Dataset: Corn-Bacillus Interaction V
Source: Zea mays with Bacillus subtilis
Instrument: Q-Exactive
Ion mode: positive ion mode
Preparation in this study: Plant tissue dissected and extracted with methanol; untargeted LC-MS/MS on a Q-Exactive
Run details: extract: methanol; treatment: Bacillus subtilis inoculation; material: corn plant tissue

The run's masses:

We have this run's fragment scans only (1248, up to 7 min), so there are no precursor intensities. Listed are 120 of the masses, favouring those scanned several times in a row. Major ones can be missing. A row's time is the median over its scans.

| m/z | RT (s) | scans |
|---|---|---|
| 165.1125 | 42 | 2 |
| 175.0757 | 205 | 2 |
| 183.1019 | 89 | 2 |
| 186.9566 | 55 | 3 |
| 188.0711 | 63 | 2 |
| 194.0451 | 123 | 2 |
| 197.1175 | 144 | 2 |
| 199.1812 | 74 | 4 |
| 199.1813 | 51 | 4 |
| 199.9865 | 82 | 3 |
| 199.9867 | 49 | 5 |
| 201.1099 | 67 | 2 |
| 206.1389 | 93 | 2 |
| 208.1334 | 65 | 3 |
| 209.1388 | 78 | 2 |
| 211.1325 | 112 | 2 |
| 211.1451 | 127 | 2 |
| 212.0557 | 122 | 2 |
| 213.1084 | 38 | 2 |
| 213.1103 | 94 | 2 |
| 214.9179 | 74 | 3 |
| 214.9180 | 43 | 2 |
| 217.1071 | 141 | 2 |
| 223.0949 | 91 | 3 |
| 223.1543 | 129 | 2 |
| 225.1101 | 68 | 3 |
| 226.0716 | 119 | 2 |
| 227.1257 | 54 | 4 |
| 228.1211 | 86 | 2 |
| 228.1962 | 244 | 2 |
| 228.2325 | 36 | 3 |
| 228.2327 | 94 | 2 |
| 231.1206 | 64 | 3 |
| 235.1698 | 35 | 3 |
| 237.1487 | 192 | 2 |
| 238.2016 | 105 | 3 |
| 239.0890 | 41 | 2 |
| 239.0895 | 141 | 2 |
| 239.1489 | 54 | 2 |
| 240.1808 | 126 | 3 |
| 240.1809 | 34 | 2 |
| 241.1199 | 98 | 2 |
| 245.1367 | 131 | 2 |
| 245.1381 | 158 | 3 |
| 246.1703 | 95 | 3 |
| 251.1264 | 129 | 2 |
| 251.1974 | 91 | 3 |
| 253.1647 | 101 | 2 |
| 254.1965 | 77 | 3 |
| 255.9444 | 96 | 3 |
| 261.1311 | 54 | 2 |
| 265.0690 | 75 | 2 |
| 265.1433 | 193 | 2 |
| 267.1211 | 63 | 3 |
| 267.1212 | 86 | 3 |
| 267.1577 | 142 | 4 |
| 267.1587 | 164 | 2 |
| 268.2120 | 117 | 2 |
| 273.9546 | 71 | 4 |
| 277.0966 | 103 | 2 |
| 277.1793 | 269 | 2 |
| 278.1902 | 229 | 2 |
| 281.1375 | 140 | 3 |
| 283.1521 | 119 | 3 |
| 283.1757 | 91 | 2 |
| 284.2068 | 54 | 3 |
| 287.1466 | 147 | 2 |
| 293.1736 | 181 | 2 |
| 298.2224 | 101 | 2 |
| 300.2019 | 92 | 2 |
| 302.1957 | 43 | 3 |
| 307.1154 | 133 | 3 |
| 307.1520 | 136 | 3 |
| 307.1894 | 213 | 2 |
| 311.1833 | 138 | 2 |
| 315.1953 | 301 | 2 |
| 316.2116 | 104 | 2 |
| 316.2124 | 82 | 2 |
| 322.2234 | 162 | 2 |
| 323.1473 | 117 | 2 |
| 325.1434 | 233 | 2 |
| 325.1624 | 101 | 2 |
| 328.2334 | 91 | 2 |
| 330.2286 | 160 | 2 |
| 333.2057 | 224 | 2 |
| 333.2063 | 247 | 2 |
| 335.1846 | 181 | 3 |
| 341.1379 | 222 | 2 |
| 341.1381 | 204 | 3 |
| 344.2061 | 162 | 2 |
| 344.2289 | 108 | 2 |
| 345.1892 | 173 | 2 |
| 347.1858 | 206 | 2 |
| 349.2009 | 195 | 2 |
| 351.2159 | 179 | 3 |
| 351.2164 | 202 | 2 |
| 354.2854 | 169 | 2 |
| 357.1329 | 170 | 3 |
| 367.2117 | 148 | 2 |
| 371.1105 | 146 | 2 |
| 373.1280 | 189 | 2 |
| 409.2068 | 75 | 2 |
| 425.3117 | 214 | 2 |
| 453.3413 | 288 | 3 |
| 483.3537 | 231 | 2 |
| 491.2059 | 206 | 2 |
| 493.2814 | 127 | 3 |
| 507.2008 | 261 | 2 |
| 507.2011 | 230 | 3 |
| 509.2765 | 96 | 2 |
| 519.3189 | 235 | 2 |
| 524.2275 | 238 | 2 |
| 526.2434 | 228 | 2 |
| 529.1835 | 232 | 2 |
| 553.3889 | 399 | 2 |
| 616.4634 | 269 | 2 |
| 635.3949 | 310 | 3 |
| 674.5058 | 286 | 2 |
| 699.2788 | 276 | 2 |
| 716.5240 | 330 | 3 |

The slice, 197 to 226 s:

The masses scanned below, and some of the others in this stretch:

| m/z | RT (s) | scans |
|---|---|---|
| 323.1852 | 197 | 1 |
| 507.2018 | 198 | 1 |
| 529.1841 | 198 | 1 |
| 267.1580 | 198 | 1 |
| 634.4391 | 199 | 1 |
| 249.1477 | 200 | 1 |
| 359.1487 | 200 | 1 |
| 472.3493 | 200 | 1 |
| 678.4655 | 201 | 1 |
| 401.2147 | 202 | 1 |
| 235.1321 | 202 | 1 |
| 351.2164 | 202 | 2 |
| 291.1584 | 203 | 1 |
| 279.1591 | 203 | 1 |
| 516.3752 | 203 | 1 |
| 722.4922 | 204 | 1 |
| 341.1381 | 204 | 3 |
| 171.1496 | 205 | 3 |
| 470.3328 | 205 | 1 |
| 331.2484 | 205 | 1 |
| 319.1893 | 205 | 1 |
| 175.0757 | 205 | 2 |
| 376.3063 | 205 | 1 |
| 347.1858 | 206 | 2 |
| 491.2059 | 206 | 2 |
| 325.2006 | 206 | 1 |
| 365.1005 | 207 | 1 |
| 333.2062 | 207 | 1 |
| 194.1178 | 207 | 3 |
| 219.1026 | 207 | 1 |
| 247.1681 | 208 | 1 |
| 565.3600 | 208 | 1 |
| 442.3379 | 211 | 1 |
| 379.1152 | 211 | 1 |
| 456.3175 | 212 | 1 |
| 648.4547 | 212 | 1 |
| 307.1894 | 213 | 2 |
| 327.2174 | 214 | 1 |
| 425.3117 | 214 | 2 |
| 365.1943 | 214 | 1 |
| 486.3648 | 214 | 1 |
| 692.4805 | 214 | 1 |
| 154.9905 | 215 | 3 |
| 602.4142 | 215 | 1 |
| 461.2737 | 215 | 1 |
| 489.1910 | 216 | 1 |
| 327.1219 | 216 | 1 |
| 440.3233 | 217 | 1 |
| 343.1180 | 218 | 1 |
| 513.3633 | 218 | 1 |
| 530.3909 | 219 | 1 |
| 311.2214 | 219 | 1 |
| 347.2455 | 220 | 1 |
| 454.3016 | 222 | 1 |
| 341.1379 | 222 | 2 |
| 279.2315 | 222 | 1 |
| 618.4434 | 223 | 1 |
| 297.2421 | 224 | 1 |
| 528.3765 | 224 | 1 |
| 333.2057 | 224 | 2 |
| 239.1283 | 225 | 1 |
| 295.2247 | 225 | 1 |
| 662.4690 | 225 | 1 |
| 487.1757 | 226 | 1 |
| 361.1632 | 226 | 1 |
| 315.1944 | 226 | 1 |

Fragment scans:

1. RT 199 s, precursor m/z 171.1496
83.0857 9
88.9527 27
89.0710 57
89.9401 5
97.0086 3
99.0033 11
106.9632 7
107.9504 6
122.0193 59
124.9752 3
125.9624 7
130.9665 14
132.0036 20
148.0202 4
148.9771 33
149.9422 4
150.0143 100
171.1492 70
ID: Ion formula probably C9H19N2O+. This spectrum alone may not be enough to confirm it. Much of the strong signal is not assigned to this ion.

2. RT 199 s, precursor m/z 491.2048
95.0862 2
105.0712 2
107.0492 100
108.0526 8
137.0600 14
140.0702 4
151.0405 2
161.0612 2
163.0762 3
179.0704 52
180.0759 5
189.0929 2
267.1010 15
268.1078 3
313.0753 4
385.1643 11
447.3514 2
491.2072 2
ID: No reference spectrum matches. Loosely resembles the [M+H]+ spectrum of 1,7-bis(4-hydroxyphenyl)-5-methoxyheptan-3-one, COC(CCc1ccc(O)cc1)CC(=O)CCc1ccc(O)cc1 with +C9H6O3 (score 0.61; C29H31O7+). No formula scored well.

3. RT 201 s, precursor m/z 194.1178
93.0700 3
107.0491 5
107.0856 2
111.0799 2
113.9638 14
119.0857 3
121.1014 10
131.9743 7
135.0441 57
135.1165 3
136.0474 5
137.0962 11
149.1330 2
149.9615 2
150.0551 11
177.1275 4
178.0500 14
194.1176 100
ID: Ion C11H16NO2+, likely [M+H]+ of C11H15NO2; structure open.

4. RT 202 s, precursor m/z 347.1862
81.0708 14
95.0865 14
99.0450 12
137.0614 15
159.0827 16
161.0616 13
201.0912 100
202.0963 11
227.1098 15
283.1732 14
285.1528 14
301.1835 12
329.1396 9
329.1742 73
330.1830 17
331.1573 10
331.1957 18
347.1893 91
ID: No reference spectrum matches. No formula scored well. Precursor loses H2O to 329.1742. Small ions: 99.0450 C5H7O2+, 95.0865 C7H11+, 81.0708 C6H9+.

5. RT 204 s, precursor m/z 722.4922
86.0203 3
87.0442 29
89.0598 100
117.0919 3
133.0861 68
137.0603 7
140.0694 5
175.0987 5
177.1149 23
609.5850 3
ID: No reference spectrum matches. No formula scored well. Small ions: 133.0861 C6H13O3+, 89.0598 C4H9O2+, 87.0442 C4H7O2+.

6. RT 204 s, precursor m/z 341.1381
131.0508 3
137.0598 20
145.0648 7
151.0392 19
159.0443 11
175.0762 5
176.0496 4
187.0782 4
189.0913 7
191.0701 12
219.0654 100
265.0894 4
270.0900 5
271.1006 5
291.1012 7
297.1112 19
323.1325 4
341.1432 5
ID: Fragments: 297.1112 C18H17O4+, 219.0654 C12H11O4+, 191.0701 C11H11O3+, 159.0443 C10H7O2+, 151.0392 C8H7O3+, 137.0598 C8H9O2+. Ion C20H21O5+, likely [M+H]+ of C20H20O5; structure open.

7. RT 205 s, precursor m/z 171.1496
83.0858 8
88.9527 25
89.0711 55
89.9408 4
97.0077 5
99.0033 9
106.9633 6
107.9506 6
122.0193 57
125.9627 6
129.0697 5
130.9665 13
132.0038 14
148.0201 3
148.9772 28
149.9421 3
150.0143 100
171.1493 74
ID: Ion formula probably C9H19N2O+. This spectrum alone may not be enough to confirm it. Much of the strong signal is not assigned to this ion.

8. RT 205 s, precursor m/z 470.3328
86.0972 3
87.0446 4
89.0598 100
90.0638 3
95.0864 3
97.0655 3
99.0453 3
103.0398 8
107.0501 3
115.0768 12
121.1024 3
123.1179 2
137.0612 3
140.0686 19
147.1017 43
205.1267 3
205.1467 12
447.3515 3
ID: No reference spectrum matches. No formula scored well. Small ions: 103.0398 C4H7O3+, 89.0598 C4H9O2+.

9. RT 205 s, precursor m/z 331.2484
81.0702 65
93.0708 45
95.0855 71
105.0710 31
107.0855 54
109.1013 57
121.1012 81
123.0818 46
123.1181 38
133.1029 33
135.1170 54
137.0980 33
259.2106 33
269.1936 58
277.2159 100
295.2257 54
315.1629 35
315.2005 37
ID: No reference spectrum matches. No formula scored well. Precursor loses 2 H2O to 295.2257, 3 H2O to 277.2159. Small ions: 121.1012 C9H13+, 109.1013 C8H13+, 107.0855 C8H11+, 95.0855 C7H11+, 81.0702 C6H9+.

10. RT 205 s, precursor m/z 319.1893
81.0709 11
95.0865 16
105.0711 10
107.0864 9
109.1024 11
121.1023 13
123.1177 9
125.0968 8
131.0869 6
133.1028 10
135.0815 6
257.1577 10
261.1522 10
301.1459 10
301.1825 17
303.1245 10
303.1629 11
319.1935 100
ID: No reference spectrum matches. No formula scored well. Small ions: 125.0968 C8H13O+, 123.1177 C9H15+, 107.0864 C8H11+, 95.0865 C7H11+, 81.0709 C6H9+.

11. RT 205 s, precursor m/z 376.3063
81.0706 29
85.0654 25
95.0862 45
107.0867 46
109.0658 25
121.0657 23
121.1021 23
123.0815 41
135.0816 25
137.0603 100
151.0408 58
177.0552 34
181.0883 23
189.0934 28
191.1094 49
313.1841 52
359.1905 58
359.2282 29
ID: Ion formula probably C20H42NO5+.

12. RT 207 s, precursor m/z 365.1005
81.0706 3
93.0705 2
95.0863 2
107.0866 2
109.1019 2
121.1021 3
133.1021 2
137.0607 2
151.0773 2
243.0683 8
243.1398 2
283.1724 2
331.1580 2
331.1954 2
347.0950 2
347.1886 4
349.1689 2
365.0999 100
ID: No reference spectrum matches. No formula scored well. Small ions: 133.1021 C10H13+, 121.1021 C9H13+, 109.1019 C8H13+, 95.0863 C7H11+, 81.0706 C6H9+.

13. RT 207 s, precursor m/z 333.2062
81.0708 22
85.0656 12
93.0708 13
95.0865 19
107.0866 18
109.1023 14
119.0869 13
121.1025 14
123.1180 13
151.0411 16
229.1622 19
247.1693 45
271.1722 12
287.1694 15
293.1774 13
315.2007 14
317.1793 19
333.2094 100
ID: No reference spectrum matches. No formula scored well. Small ions: 95.0865 C7H11+, 93.0708 C7H9+, 85.0656 C5H9O+, 81.0708 C6H9+.

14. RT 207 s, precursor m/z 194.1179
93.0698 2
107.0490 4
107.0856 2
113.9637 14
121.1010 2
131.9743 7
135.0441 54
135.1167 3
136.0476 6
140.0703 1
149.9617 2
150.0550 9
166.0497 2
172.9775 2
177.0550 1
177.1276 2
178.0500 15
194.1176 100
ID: Fragments: 150.0550 C8H8NO2+, 135.1167 C10H15+, 135.0441 C8H7O2+, 107.0490 C7H7O+. Ion C11H16NO2+, likely [M+H]+ of C11H15NO2; structure open.

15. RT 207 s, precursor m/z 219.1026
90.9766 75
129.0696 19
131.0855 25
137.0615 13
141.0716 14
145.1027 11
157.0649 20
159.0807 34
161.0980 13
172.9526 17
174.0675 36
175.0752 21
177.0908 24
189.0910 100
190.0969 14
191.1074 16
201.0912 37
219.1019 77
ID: Fragments: 201.0912 C13H13O2+, 189.0910 C12H13O2+, 177.0908 C11H13O2+, 175.0752 C11H11O2+, 159.0807 C11H11O+, 131.0855 C10H11+. Ion formula C13H15O3+; adduct and structure open.

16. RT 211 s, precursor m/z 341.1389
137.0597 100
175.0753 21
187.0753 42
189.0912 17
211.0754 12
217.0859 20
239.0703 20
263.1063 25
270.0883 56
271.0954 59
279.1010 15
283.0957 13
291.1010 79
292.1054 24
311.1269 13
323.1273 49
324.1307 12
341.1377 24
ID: Fragment formulas: 291.1010 C19H15O3+, 271.0954 C16H15O4+, 137.0597 C8H9O2+. Ion formula C20H21O5+; adduct and structure open. Likely class: Furanoid lignans.

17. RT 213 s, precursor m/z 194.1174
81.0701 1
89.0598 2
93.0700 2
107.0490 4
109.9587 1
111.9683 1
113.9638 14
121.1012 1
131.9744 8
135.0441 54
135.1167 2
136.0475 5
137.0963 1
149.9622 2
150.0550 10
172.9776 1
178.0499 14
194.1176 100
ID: Ion C11H16NO2+, likely [M+H]+ of C11H15NO2; structure open.

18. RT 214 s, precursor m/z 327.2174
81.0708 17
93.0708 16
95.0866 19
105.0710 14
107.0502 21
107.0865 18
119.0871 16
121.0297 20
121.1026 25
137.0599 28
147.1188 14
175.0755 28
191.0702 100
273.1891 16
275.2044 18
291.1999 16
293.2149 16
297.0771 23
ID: Fragment formulas: 175.0755 C11H11O2+, 137.0599 C8H9O2+, 107.0865 C8H11+, 95.0866 C7H11+. Ion formula C18H31O5+; adduct and structure open.

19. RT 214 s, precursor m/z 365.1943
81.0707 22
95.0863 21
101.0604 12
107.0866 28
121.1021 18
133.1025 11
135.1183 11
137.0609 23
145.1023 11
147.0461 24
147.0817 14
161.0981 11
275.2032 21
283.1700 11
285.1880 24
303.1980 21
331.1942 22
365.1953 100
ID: Ion formula probably C20H29O6+. This scan alone may not settle the call.

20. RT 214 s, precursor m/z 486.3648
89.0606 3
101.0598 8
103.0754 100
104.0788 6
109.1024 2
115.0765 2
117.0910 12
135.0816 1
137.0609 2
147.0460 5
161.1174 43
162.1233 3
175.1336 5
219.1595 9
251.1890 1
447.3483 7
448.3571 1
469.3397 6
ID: Ion C23H52NO9+, likely [M+NH4]+ of C23H48O9; structure open. This scan alone may not settle the call.

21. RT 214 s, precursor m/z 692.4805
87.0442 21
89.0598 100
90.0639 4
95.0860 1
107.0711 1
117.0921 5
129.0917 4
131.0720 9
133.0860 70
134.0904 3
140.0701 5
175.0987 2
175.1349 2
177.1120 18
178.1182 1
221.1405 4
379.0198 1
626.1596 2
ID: Fragment formulas: 133.0860 C6H13O3+, 89.0598 C4H9O2+. Ion formula probably C32H70NO14+. Likely class: Organooxygen compounds.
Chance of each structure for C32H66O14 [M+NH4]+: CC(CO)OCC(C)OCC(C)OCC(C)OCC(C)OCC(C)OCCOCCOCCOCCOCCOCCOCCO (in silico), p=0.10; other, p=0.90

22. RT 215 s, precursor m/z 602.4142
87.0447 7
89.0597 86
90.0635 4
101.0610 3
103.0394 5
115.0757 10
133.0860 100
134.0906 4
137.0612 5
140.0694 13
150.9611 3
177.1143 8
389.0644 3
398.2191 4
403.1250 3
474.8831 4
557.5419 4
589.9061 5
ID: Fragments: 133.0860 C6H13O3+, 115.0757 C6H11O2+, 89.0597 C4H9O2+. Ion C28H60NO12+, likely [M+NH4]+ of C28H56O12; structure open.

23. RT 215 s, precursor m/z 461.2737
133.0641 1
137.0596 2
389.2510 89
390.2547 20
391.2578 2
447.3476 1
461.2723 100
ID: Ion C21H42NaO9+, likely [M+Na]+ of C21H42O9; structure open.
Chance of each structure for C21H42O9 [M+Na]+: CC(O)COC(C)COC(C)COC(C)COC(C)COC(C)COCCC(=O)O, p=0.24; CC(O)COC(C)COC(C)COC(C)COC(C)COC(C)COC(C)C(=O)O (in silico), p=0.11; other, p=0.65

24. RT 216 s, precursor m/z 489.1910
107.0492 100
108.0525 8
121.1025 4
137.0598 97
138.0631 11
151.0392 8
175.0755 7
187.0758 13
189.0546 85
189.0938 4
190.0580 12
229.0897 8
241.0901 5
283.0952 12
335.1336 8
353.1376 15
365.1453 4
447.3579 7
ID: Ion formula C29H29O7+; adduct and structure open. This ion alone may not settle the call.

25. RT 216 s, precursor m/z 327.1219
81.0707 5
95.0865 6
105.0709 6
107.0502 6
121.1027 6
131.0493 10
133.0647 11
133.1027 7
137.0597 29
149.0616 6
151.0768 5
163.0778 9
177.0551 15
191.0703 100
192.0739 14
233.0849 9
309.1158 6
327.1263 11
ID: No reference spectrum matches. No formula scored well. Small ions: 95.0865 C7H11+, 81.0707 C6H9+.

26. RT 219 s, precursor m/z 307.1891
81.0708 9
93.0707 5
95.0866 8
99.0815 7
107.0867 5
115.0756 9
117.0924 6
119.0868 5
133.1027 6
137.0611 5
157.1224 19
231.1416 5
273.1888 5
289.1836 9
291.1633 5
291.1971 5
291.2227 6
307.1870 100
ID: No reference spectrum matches. No formula scored well. Small ions: 115.0756 C6H11O2+, 93.0707 C7H9+, 81.0708 C6H9+.

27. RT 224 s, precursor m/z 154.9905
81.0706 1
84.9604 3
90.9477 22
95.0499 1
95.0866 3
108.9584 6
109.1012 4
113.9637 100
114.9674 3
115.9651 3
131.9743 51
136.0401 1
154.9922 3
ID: Likely inorganic or metal-containing ion.

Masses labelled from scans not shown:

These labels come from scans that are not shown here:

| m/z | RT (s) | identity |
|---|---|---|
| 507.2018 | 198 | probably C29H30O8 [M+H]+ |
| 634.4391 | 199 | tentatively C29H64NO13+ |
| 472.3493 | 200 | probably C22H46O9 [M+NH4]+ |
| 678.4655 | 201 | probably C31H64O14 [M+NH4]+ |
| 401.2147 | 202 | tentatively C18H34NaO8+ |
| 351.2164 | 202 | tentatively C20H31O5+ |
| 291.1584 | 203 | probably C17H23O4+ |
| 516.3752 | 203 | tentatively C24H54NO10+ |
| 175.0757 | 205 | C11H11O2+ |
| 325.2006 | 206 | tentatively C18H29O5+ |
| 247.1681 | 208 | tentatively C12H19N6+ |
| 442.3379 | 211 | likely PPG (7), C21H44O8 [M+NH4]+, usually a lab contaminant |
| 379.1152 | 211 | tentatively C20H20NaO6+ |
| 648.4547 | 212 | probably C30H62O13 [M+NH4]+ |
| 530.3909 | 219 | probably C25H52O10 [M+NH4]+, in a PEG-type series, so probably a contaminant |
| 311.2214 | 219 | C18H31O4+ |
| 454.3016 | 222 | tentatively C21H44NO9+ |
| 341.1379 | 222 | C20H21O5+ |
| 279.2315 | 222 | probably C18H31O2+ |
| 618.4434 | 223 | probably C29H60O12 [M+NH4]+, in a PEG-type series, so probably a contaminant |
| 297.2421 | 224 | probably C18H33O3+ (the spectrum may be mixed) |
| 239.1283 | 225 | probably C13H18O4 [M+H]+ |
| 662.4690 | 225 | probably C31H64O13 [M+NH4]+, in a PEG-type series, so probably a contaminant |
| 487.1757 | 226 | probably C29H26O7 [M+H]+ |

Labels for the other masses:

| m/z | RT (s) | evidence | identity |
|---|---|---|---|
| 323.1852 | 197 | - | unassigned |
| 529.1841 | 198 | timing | probably [M+Na]+ of the molecule that gives 507.2018 (C29H30O8) |
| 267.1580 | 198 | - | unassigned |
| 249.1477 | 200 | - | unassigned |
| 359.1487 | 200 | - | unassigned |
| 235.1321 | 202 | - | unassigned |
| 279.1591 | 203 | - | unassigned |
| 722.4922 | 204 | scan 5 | unassigned |
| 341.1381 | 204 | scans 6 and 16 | probably C20H20O5 [M+H]+ |
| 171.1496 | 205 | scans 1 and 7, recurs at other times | tentatively C9H19N2O+ (the spectrum may be mixed) (perhaps background, or a peak's tail) |
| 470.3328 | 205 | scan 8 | unassigned |
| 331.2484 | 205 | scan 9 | unassigned |
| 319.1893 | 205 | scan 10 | unassigned |
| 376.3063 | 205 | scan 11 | tentatively C20H42NO5+ |
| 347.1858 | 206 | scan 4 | unassigned |
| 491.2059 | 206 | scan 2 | unassigned |
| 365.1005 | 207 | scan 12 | unassigned |
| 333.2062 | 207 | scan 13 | unassigned |
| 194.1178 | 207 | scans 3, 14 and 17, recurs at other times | probably C11H15NO2 [M+H]+ (perhaps background, or a peak's tail) |
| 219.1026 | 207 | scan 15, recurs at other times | C13H15O3+ (perhaps background, or a peak's tail) |
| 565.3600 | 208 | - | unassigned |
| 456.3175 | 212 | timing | probably [M+NH4]+ of the molecule that gives 461.2737 (C21H42O9) |
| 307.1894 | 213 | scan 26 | unassigned |
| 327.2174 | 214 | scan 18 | probably C18H31O5+ |
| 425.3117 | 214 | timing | probably [M+H]+ of the molecule that gives 442.3379 (likely PPG (7)), usually a lab contaminant |
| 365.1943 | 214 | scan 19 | tentatively C20H29O6+ |
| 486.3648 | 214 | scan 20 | probably C23H48O9 [M+NH4]+, in a PEG-type series, so probably a contaminant |
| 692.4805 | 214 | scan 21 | tentatively C32H70NO14+ |
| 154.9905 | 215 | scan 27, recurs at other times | probably an inorganic or metal-containing ion (perhaps background, or a peak's tail) |
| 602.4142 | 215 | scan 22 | probably C28H56O12 [M+NH4]+ |
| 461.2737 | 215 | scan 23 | probably C21H42O9 [M+Na]+ |
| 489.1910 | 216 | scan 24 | probably C29H29O7+ |
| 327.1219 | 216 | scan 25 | unassigned |
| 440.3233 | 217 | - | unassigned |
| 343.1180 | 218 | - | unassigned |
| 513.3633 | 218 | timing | probably [M+H]+ of the molecule that gives 530.3909 (C25H52O10), in a PEG-type series, so probably a contaminant |
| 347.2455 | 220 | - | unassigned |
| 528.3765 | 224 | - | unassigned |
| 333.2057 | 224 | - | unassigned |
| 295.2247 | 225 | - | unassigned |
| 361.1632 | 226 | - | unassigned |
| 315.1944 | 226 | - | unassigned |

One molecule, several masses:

- At 198 s, 2 masses probably come from one molecule, C29H30O8: 507.2018 [M+H]+ and 529.1841 [M+Na]+.
- At 211 s, 2 masses probably come from one molecule, likely PPG (7) (C21H44O8), usually a lab contaminant: 442.3379 [M+NH4]+ and 425.3117 [M+H]+.
- At 215 s, 2 masses probably come from one molecule, C21H42O9: 461.2737 [M+Na]+ and 456.3175 [M+NH4]+.
- At 219 s, 2 masses probably come from one molecule, C25H52O10, in a PEG-type series, so probably a contaminant: 530.3909 [M+NH4]+ and 513.3633 [M+H]+.